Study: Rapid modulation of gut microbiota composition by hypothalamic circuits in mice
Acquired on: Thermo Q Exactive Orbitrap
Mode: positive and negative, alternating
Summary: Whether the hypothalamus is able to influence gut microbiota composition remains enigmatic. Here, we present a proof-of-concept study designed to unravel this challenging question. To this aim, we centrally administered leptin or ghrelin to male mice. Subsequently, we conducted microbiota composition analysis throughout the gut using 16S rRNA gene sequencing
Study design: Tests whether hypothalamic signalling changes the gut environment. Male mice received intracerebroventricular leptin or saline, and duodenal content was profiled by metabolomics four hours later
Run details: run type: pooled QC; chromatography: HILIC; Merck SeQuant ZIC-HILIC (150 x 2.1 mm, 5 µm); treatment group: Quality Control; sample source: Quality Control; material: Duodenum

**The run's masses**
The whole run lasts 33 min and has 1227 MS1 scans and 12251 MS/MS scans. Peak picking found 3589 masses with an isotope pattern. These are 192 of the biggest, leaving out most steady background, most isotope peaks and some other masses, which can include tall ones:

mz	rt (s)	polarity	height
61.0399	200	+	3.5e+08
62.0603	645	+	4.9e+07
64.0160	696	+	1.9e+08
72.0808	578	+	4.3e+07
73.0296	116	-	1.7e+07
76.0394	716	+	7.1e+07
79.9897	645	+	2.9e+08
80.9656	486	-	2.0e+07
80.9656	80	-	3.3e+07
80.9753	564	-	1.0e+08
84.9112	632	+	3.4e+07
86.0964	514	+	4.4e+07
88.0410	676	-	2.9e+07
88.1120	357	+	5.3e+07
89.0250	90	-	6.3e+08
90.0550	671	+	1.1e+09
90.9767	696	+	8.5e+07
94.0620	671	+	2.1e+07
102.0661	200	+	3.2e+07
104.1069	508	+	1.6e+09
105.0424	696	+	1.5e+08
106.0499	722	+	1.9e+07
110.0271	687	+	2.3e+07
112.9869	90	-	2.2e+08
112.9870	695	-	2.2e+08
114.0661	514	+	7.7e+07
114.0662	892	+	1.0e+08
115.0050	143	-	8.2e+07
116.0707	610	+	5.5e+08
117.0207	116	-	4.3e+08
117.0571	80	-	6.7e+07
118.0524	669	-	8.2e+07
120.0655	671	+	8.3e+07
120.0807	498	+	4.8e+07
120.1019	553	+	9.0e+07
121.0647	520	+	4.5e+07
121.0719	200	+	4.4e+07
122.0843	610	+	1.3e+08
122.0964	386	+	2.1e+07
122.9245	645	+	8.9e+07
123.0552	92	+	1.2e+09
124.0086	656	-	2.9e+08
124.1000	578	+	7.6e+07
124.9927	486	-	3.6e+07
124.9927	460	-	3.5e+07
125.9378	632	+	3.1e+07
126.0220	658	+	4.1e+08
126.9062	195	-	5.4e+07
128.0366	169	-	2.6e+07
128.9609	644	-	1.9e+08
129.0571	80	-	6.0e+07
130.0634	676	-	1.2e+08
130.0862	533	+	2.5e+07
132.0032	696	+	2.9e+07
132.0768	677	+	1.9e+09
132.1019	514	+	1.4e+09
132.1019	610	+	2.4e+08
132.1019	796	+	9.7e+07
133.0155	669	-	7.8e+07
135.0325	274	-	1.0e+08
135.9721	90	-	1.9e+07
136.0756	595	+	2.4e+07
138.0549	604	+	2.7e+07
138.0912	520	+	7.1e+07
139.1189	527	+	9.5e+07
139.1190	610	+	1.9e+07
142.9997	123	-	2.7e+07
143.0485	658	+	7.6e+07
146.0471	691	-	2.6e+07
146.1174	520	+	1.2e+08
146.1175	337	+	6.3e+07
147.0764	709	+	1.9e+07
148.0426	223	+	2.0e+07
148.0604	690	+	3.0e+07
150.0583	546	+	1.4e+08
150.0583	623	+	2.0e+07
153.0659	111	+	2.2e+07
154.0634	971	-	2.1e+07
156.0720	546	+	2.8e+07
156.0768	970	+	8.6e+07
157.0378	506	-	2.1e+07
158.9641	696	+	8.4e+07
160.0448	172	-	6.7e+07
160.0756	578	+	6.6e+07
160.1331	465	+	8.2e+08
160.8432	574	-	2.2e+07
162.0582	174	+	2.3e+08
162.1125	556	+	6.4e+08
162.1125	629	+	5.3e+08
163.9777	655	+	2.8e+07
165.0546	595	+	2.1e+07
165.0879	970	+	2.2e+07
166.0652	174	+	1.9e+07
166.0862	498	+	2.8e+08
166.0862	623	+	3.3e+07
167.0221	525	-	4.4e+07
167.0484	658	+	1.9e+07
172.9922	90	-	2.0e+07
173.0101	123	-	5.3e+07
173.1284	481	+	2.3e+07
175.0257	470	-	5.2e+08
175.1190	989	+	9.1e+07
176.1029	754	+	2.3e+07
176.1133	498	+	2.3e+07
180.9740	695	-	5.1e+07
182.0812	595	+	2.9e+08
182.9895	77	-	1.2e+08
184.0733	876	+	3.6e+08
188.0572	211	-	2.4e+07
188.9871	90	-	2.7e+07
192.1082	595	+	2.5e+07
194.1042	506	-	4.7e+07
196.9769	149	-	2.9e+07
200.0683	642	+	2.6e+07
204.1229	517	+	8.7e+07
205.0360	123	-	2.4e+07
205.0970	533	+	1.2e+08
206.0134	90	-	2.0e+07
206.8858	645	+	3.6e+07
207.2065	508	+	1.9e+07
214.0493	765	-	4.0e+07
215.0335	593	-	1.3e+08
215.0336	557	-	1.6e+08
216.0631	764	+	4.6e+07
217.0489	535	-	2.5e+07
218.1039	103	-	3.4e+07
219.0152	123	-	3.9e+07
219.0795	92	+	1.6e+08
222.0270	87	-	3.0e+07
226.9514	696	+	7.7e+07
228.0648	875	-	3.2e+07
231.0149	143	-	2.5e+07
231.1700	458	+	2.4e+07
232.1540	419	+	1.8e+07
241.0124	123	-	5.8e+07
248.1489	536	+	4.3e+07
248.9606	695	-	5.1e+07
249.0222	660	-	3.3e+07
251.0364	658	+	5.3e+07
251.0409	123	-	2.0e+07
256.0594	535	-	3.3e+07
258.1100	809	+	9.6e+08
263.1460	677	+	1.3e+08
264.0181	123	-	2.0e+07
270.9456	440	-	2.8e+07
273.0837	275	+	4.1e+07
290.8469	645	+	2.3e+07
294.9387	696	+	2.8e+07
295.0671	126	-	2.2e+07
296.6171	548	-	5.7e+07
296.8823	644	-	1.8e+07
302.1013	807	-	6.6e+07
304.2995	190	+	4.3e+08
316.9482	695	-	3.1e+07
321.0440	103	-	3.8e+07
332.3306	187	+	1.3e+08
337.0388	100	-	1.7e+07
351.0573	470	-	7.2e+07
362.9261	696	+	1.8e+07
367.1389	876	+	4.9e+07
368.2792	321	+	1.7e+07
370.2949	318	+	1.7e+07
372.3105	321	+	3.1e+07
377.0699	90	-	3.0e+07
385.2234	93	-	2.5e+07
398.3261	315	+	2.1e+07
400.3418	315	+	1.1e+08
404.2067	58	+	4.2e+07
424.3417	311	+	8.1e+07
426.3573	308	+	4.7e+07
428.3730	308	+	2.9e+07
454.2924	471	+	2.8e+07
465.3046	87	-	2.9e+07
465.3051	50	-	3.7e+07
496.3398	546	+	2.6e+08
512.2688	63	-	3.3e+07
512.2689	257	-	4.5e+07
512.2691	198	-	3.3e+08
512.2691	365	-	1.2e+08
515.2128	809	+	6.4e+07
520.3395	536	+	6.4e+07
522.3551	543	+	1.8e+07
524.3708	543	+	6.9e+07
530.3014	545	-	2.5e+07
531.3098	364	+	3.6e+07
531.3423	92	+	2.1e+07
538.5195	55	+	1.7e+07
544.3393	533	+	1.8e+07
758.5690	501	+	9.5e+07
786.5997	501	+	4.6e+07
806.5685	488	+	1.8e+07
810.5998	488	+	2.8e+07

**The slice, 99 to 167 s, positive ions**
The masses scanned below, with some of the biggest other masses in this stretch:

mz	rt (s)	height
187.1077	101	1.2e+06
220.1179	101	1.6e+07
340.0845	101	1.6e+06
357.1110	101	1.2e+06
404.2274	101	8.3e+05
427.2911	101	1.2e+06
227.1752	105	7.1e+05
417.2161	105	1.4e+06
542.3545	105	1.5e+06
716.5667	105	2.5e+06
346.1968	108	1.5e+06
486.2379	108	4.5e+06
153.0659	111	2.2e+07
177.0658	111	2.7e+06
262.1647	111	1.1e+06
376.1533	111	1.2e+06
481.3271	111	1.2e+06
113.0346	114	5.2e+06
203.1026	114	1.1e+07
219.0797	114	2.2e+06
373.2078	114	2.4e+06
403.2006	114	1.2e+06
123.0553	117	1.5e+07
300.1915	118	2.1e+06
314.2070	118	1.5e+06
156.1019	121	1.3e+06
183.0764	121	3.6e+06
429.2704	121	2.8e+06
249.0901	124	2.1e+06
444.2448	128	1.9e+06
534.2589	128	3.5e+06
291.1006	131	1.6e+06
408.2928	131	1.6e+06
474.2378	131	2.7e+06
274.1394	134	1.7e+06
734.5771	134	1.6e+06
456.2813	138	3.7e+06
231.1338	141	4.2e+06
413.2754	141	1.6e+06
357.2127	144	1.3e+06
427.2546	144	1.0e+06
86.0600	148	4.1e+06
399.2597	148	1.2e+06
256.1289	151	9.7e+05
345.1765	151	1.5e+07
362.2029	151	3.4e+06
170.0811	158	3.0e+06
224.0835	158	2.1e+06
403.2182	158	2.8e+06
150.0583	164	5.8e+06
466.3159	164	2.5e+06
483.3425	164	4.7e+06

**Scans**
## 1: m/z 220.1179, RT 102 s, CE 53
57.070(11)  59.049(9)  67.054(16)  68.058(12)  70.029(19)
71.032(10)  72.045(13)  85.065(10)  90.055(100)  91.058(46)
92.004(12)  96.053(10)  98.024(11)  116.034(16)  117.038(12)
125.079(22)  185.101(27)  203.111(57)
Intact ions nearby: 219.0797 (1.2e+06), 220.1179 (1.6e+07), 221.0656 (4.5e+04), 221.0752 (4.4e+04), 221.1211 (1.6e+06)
[M+H]+ of C9H17NO5, probably pantothenic acid, CC(C)(CO)C(O)C(=O)NCCC(=O)O.
Candidates for C9H17NO5 [M+H]+, with the chance of each:
  pantothenic acid, CC(C)(CO)C(O)C(=O)NCCC(=O)O (0.80)
  3-[(2,4-dihydroxy-4-methylpentanoyl)amino]propanoic acid, CC(C)(O)CC(O)C(=O)NCCC(=O)O (0.03)
  not listed (0.17)
Peaks:
  57.070 C4H9+ loss of C5H9NO5
  59.049 C3H7O+ loss of C6H11NO4
  67.054 C5H7+ loss of C4H11NO5
  70.029 C3H4NO+ loss of C6H14O4
  72.045 C3H6NO+ loss of C6H12O4
  85.065 C5H9O+ loss of C4H9NO4
  90.055 C3H8NO2+ loss of C6H10O3
  98.024 C4H4NO2+
  116.034 C4H6NO3+ loss of C5H12O2

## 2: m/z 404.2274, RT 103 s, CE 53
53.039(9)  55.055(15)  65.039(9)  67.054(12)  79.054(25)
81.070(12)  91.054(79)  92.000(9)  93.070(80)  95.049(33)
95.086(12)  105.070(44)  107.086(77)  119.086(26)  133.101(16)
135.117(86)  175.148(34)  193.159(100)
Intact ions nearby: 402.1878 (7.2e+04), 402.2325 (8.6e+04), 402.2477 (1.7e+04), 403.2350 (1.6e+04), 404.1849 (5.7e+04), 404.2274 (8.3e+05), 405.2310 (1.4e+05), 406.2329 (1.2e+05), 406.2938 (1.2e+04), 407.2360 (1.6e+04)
Ion C19H34NO8+, likely [M+NH4]+ of C19H30O8; structure open.
Peaks:
  53.039 C4H5+
  55.055 C4H7+
  65.039 C5H5+
  67.054 C5H7+
  79.054 C6H7+
  81.070 C6H9+
  91.054 C7H7+
  93.070 C7H9+
  95.049 C6H7O+
  95.086 C7H11+
  105.070 C8H9+
  107.086 C8H11+
  119.086 C9H11+
  133.101 C10H13+
  135.117 C10H15+
  175.148 C13H19+
  193.159 C13H21O+

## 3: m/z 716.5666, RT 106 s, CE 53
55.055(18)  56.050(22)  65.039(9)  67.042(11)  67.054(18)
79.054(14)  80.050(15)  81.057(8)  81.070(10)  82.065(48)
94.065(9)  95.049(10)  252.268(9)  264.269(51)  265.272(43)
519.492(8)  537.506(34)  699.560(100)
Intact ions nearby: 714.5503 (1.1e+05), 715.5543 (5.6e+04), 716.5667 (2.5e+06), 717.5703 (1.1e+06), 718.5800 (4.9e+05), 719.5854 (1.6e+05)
Tentative composition C40H78NO9+. Class: Sphingolipids.
Peaks:
  55.055 C4H7+
  56.050 C3H6N+
  65.039 C5H5+
  67.054 C5H7+
  79.054 C6H7+
  80.050 C5H6N+
  81.070 C6H9+
  82.065 C5H8N+
  94.065 C6H8N+
  95.049 C6H7O+
  252.268 C17H34N+
  264.269 C18H34N+
  519.492 C38H63+

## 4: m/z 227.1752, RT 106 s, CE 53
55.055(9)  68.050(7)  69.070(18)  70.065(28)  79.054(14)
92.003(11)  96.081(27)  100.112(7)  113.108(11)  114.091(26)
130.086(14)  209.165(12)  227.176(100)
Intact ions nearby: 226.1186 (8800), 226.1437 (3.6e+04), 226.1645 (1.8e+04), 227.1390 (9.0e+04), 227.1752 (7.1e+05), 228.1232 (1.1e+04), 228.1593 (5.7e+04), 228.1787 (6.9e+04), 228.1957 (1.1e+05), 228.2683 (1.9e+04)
Ion formula C12H23N2O2+; adduct and structure open.
Peaks:
  55.055 C4H7+ loss of C8H16N2O2
  68.050 C4H6N+ loss of C8H17NO2
  69.070 C5H9+ loss of C7H14N2O2
  70.065 C4H8N+ loss of C8H15NO2
  79.054 C6H7+ loss of C6H16N2O2
  96.081 C6H10N+ loss of C6H13NO2
  100.112 C6H14N+ loss of C6H9NO2
  113.108 C6H13N2+ loss of C6H10O2
  114.091 C6H12NO+ loss of C6H11NO
  130.086 C6H12NO2+ loss of C6H11N
  209.165 C12H21N2O+ loss of H2O
  227.176 C12H23N2O2+ (precursor)

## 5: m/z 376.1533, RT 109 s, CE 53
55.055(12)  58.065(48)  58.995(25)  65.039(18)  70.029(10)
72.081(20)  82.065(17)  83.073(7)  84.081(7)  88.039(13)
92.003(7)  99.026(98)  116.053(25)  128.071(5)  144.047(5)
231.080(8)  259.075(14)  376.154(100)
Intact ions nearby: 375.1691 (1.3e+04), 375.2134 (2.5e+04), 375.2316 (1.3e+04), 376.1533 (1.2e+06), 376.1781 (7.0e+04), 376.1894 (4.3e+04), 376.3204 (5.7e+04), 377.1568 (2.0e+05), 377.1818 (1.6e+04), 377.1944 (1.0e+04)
Formula only (level 4): C15H25N3O6S, [M+H]+.
Peaks:
  55.055 C4H7+
  58.065 C3H8N+
  58.995 C2H3S+
  65.039 C5H5+
  70.029 C3H4NO+
  72.081 C4H10N+
  82.065 C5H8N+
  84.081 C5H10N+
  88.039 C3H6NO2+
  99.026 C5H7S+
  116.053 C5H10NS+
  128.071 C6H10NO2+
  144.047 C6H10NOS+
  231.080 C9H15N2O3S+ loss of C6H11NO3
  259.075 C10H15N2O4S+ loss of C5H11NO2
  376.154 C15H26N3O6S+ (precursor)

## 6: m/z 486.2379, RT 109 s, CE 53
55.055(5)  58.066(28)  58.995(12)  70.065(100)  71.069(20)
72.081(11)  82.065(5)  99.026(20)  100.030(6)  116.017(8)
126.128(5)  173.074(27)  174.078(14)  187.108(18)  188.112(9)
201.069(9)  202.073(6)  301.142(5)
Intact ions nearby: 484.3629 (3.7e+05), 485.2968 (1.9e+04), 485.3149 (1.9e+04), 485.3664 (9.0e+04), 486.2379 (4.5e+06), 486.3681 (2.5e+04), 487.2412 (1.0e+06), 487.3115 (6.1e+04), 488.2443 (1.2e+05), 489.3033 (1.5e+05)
By mass alone: 174.078 C8H8N5+, 72.081 C4H10N+, 70.065 C4H8N+, 58.066 C3H8N+, 55.055 C4H7+. Commonly read as 70.065 (proline immonium), though other structures fit. Tentative formulas, best first: C21H36N5O6S+ 0.22. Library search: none.

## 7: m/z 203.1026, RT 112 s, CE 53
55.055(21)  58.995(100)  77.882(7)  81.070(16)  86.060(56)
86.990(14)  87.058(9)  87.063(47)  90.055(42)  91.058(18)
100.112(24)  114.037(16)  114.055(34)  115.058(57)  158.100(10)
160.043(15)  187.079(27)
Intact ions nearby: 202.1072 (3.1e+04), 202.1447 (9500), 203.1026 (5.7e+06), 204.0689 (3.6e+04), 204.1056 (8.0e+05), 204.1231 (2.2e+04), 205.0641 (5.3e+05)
Tentative composition C8H15N2O4+. Some main peaks are unassigned, so the spectrum may be mixed.

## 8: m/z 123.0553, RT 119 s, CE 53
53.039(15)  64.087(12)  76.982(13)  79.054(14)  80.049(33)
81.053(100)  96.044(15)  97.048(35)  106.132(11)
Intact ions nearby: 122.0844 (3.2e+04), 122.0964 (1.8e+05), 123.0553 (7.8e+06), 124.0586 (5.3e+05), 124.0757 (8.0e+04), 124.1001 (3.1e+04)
Ion formula C6H7N2O+; adduct and structure open. Some main peaks are unassigned, so the spectrum may be mixed.

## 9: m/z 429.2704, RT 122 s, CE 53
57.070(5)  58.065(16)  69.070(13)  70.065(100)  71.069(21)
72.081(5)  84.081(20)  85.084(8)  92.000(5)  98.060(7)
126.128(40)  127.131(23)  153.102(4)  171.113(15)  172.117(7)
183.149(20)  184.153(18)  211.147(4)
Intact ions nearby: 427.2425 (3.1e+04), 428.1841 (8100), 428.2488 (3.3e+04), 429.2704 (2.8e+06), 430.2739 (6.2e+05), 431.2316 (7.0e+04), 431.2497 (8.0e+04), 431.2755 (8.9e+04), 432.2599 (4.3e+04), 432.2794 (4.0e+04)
By mass alone: 171.113 C8H15N2O2+, 126.128 C8H16N+, 98.060 C5H8NO+, 84.081 C5H10N+, 70.065 C4H8N+, 69.070 C5H9+, 58.065 C3H8N+. Commonly read as 84.081 (lysine or pipecolate immonium), 70.065 (proline immonium), though other structures fit. Tentative formulas, best first: C20H37N4O6+ 0.16. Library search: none.

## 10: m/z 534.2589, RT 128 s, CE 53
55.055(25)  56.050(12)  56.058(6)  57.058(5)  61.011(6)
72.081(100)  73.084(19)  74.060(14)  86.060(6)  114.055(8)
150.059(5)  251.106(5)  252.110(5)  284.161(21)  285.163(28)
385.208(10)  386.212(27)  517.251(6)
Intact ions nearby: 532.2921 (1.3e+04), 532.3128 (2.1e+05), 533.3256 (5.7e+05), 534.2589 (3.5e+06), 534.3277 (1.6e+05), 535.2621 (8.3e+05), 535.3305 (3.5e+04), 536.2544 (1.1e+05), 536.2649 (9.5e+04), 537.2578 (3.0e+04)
Tentative composition C22H40N5O8S+.
Peaks:
  55.055 C4H7+
  56.050 C3H6N+
  61.011 C2H5S+
  72.081 C4H10N+
  74.060 C3H8NO+
  86.060 C4H8NO+
  114.055 C5H8NO2+
  150.059 C5H12NO2S+
  252.110 C10H14N5O3+
  284.161 C13H22N3O4+
  385.208 C17H29N4O6+ loss of C5H11NO2S
  386.212 C18H32N3O4S+ loss of C4H8N2O4

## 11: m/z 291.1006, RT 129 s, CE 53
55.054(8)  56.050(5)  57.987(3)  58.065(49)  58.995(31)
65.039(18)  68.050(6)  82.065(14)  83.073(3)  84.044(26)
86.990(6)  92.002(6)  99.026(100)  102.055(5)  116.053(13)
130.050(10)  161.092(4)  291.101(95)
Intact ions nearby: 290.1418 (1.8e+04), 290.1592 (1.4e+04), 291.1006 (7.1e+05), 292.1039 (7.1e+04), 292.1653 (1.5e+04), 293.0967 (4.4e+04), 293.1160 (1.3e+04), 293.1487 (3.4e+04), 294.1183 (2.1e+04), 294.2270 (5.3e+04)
Tentative composition C11H19N2O5S+.
Candidates for C11H18N2O5S [M+H]+, with the chance of each:
  CC1(C)NC(C(=O)NC(CCC(=O)O)C(=O)O)CS1 (in silico) (0.16)
  not listed (0.84)
Peaks:
  55.054 C4H7+
  56.050 C3H6N+
  58.065 C3H8N+
  58.995 C2H3S+
  65.039 C5H5+
  68.050 C4H6N+
  82.065 C5H8N+
  84.044 C4H6NO+
  86.990 C3H3OS+
  99.026 C5H7S+ loss of C6H12N2O5
  102.055 C4H8NO2+ loss of C7H11NO3S
  116.053 C5H10NS+ loss of C6H9NO5
  130.050 C5H8NO3+ loss of C6H11NO2S
  291.101 C11H19N2O5S+ (precursor)

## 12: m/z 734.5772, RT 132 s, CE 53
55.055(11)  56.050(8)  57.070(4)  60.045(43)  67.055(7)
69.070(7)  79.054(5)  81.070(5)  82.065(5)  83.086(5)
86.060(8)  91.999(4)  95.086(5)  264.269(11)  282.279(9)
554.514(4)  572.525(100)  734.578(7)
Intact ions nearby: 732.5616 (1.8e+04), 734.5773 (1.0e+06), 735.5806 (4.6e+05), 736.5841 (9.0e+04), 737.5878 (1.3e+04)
Ion formula C40H80NO10+; adduct and structure open.
Peaks:
  55.055 C4H7+
  56.050 C3H6N+
  57.070 C4H9+
  60.045 C2H6NO+
  67.055 C5H7+
  69.070 C5H9+
  79.054 C6H7+
  81.070 C6H9+
  82.065 C5H8N+
  83.086 C6H11+
  86.060 C4H8NO+
  95.086 C7H11+
  264.269 C18H34N+
  282.279 C18H36NO+
  572.525 C34H70NO5+ loss of C6H10O5
  734.578 C40H80NO10+ (precursor)

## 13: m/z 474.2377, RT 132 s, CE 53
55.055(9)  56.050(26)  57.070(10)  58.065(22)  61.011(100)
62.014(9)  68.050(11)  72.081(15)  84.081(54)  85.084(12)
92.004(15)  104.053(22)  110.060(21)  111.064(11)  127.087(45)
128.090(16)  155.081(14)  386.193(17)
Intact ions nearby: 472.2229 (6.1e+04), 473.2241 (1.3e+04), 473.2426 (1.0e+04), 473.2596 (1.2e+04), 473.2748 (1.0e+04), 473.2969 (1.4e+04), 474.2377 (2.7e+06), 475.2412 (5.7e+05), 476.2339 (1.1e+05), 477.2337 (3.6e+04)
By mass alone: 155.081 C7H11N2O2+, 127.087 C6H11N2O+, 110.060 C6H8NO+, 84.081 C5H10N+, 72.081 C4H10N+, 68.050 C4H6N+, 58.065 C3H8N+, 57.070 C4H9+, 56.050 C3H6N+, 55.055 C4H7+. Commonly read as 84.081 (lysine or pipecolate immonium), though other structures fit. Tentative formulas, best first: C20H36N5O6S+ 0.24. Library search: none.

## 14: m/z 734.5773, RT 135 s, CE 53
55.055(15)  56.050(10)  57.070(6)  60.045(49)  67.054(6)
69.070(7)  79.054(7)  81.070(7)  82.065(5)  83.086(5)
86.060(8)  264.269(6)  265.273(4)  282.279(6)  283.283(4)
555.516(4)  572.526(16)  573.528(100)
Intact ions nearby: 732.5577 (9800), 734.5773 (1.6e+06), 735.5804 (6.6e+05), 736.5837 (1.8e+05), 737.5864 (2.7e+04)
Tentative composition C40H80NO10+.

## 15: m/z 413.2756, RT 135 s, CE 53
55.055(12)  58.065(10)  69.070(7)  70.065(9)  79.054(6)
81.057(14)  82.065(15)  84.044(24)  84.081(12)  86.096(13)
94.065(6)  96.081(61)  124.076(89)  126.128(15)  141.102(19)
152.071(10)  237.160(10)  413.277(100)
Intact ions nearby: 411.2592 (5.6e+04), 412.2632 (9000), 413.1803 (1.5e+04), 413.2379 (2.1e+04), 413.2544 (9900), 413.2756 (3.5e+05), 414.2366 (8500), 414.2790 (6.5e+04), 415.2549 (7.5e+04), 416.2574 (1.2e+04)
C20H37N4O5+ fits the precursor's mass; [M+H]+ of C20H36N4O5. Structure not assigned.
Peaks:
  55.055 C4H7+
  58.065 C3H8N+
  69.070 C5H9+
  70.065 C4H8N+
  79.054 C6H7+
  82.065 C5H8N+
  84.044 C4H6NO+
  84.081 C5H10N+
  86.096 C5H12N+
  94.065 C6H8N+
  96.081 C6H10N+
  124.076 C7H10NO+
  126.128 C8H16N+
  141.102 C7H13N2O+
  152.071 C8H10NO2+
  237.160 C13H21N2O2+ loss of C7H16N2O3
  413.277 C20H37N4O5+ (precursor)

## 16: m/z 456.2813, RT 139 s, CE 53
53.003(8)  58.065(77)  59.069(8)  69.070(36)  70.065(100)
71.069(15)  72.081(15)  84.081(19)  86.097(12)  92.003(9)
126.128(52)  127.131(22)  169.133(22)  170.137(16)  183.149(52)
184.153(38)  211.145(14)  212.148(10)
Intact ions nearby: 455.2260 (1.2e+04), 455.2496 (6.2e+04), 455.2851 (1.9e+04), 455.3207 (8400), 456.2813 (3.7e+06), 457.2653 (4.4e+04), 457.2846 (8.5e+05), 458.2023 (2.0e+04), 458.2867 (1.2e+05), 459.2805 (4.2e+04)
Tentative composition C21H38N5O6+. This spectrum alone may not be enough to confirm it.
Peaks:
  53.003 C3HO+
  58.065 C3H8N+
  69.070 C5H9+
  70.065 C4H8N+
  72.081 C4H10N+
  84.081 C5H10N+
  86.097 C5H12N+
  126.128 C8H16N+
  169.133 C9H17N2O+
  183.149 C10H19N2O+
  211.145 C11H19N2O2+

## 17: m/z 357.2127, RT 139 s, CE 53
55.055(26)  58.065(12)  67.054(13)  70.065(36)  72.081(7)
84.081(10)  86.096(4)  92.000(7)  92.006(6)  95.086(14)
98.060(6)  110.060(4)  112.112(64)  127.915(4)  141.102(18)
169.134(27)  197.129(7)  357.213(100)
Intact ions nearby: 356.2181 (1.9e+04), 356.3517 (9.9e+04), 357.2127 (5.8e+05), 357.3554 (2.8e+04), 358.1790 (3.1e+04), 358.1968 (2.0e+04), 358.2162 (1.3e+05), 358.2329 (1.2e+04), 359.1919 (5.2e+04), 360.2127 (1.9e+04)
Tentative formulas, best first: C16H29N4O5+ 0.59. Top candidate: [M+H]+ of C16H28N4O5. Assuming C16H29N4O5+: peaks explained: 197.129 C10H17N2O2+, 169.134 C9H17N2O+, 141.102 C7H13N2O+, 112.112 C7H14N+, 110.060 C6H8NO+, 98.060 C5H8NO+, 95.086 C7H11+, 86.096 C5H12N+, 84.081 C5H10N+, 72.081 C4H10N+, 70.065 C4H8N+, 67.054 C5H7+, 58.065 C3H8N+, 55.055 C4H7+. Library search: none.

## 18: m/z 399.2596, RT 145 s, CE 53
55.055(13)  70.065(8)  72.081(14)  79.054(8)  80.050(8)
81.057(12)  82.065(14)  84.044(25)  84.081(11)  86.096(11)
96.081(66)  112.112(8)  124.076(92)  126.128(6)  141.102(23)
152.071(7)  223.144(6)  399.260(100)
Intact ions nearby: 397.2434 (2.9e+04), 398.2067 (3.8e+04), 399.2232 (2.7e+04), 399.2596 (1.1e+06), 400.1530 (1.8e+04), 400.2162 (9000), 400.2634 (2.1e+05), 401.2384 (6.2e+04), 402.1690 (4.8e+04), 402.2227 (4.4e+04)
Formula C19H34N4O5 ([M+H]+), rings plus double bonds: 5. No structure assigned.
Peaks:
  55.055 C4H7+
  70.065 C4H8N+
  72.081 C4H10N+
  79.054 C6H7+
  80.050 C5H6N+
  82.065 C5H8N+
  84.044 C4H6NO+
  84.081 C5H10N+
  86.096 C5H12N+
  96.081 C6H10N+
  112.112 C7H14N+
  124.076 C7H10NO+
  126.128 C8H16N+
  141.102 C7H13N2O+
  152.071 C8H10NO2+
  223.144 C12H19N2O2+ loss of C7H16N2O3
  399.260 C19H35N4O5+ (precursor)

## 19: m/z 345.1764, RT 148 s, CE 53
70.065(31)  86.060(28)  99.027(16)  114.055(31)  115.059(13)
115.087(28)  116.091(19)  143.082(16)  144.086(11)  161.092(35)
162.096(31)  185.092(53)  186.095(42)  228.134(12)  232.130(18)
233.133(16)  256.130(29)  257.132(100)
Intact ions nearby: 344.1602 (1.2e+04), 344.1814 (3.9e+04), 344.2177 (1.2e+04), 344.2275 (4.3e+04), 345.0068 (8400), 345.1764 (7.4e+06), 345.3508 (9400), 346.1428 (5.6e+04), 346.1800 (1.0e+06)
Ion formula C14H25N4O6+; adduct and structure open. Class: Polypeptides.
Peaks:
  70.065 C4H8N+
  86.060 C4H8NO+
  114.055 C5H8NO2+
  115.087 C5H11N2O+
  143.082 C6H11N2O2+
  161.092 C6H13N2O3+ loss of C8H12N2O3
  185.092 C8H13N2O3+ loss of C6H12N2O3
  228.134 C10H18N3O3+ loss of C4H7NO3
  256.130 C11H18N3O4+ loss of C3H7NO2

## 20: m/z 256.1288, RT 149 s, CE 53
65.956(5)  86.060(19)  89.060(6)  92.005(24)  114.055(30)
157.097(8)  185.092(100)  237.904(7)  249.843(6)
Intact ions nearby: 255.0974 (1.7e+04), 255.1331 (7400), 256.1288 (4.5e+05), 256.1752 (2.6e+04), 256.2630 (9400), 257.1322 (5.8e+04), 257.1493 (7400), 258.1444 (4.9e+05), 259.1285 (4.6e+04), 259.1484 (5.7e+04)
Tentative composition C11H18N3O4+. May be an in-source fragment.
Peaks:
  86.060 C4H8NO+ loss of C7H10N2O3
  89.060 C4H9O2+ loss of C7H9N3O2
  114.055 C5H8NO2+ loss of C6H10N2O2
  157.097 C7H13N2O2+ loss of C4H5NO2
  185.092 C8H13N2O3+ loss of C3H5NO

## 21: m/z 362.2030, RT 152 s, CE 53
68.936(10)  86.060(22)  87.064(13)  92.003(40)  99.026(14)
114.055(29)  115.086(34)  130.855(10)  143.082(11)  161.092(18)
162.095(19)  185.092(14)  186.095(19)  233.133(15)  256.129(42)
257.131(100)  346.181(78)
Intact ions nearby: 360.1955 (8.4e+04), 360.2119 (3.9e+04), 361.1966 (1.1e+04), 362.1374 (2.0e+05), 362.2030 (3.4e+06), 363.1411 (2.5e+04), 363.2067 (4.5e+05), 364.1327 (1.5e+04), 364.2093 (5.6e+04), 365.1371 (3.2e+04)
Tentative composition C14H28N5O6+.

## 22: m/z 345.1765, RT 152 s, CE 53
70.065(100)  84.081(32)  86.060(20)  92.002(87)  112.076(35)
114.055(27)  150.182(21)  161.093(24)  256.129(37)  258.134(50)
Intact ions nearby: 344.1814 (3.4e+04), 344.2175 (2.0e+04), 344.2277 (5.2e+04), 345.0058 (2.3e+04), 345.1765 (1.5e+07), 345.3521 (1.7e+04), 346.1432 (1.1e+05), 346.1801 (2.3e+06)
Ion C14H25N4O6+, likely [M+H]+ of C14H24N4O6; structure open. Another ion of the same compound would help confirm this.
Peaks:
  70.065 C4H8N+
  84.081 C5H10N+
  86.060 C4H8NO+
  112.076 C6H10NO+
  114.055 C5H8NO2+
  161.093 C6H13N2O3+ loss of C8H12N2O3
  256.129 C11H18N3O4+ loss of C3H7NO2
  258.134 C12H20NO5+ loss of C2H5N3O

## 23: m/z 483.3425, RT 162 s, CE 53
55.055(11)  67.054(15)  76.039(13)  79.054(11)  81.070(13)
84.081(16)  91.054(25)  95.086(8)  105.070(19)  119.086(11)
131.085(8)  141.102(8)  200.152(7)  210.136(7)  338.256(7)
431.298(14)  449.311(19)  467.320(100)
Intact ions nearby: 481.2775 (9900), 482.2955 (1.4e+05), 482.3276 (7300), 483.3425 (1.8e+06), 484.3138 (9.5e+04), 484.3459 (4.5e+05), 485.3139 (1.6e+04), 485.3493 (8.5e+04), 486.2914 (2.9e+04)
Tentative composition C26H47N2O6+.

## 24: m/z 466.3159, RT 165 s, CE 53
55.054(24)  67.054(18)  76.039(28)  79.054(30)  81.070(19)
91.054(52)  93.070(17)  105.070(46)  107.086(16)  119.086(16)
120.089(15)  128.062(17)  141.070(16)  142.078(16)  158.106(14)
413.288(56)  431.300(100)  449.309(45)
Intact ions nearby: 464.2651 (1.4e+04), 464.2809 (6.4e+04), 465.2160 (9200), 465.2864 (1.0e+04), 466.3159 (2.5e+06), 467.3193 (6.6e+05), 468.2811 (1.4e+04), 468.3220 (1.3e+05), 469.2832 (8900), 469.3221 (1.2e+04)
Ion formula C26H44NO6+; adduct and structure open.
Peaks:
  55.054 C4H7+
  67.054 C5H7+
  76.039 C2H6NO2+
  79.054 C6H7+
  81.070 C6H9+
  91.054 C7H7+
  93.070 C7H9+
  105.070 C8H9+
  107.086 C8H11+
  119.086 C9H11+
  128.062 C10H8+•
  141.070 C11H9+
  142.078 C11H10+•

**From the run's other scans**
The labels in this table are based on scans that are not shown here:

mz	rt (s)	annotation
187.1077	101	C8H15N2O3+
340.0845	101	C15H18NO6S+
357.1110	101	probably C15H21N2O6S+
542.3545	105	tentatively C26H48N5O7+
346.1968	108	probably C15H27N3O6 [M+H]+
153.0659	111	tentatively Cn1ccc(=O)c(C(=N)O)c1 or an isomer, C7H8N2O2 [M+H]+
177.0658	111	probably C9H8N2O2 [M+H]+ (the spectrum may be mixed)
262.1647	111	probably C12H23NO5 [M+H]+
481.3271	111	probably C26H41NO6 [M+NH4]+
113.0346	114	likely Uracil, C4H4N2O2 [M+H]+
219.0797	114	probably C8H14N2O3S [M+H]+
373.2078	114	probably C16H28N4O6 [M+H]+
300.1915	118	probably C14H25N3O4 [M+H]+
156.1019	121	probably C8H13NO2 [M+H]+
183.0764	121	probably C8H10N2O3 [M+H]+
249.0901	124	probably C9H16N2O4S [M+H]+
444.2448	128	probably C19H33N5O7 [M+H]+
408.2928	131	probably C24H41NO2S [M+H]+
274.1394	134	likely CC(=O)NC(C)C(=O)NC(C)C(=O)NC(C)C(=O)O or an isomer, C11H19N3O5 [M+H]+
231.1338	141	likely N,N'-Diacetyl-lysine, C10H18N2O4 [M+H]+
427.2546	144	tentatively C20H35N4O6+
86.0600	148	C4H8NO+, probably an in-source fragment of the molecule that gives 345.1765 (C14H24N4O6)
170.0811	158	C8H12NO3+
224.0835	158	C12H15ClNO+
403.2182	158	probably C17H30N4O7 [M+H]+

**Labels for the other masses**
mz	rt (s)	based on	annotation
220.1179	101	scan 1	likely pantothenic acid, C9H17NO5 [M+H]+
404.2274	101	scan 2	probably C19H30O8 [M+NH4]+
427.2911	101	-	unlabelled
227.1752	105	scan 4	C12H23N2O2+
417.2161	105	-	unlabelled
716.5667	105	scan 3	tentatively C40H78NO9+
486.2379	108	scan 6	unlabelled
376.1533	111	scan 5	probably C15H25N3O6S [M+H]+
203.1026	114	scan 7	tentatively C8H15N2O4+ (the spectrum may be mixed)
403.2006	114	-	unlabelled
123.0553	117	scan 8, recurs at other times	probably C6H7N2O+ (the spectrum may be mixed) (perhaps background, or a peak's tail)
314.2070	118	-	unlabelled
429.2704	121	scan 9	unlabelled
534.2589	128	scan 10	tentatively C22H40N5O8S+
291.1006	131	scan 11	tentatively C11H19N2O5S+
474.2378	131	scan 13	unlabelled
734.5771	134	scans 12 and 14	C40H80NO10+
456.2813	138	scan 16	tentatively C21H38N5O6+
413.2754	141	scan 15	probably C20H36N4O5 [M+H]+
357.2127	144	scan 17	unlabelled
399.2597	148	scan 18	probably C19H34N4O5 [M+H]+
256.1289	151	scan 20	tentatively C11H18N3O4+
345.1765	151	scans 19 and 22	probably C14H24N4O6 [M+H]+
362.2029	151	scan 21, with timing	probably [M+NH4]+ of the molecule that gives 345.1765 (C14H24N4O6)
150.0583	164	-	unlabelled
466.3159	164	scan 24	C26H44NO6+
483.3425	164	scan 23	tentatively C26H47N2O6+

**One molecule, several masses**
- At 151 s, 3 masses probably come from one molecule, C14H24N4O6: 345.1765 [M+H]+, 362.2029 [M+NH4]+ and 86.0600 fragment.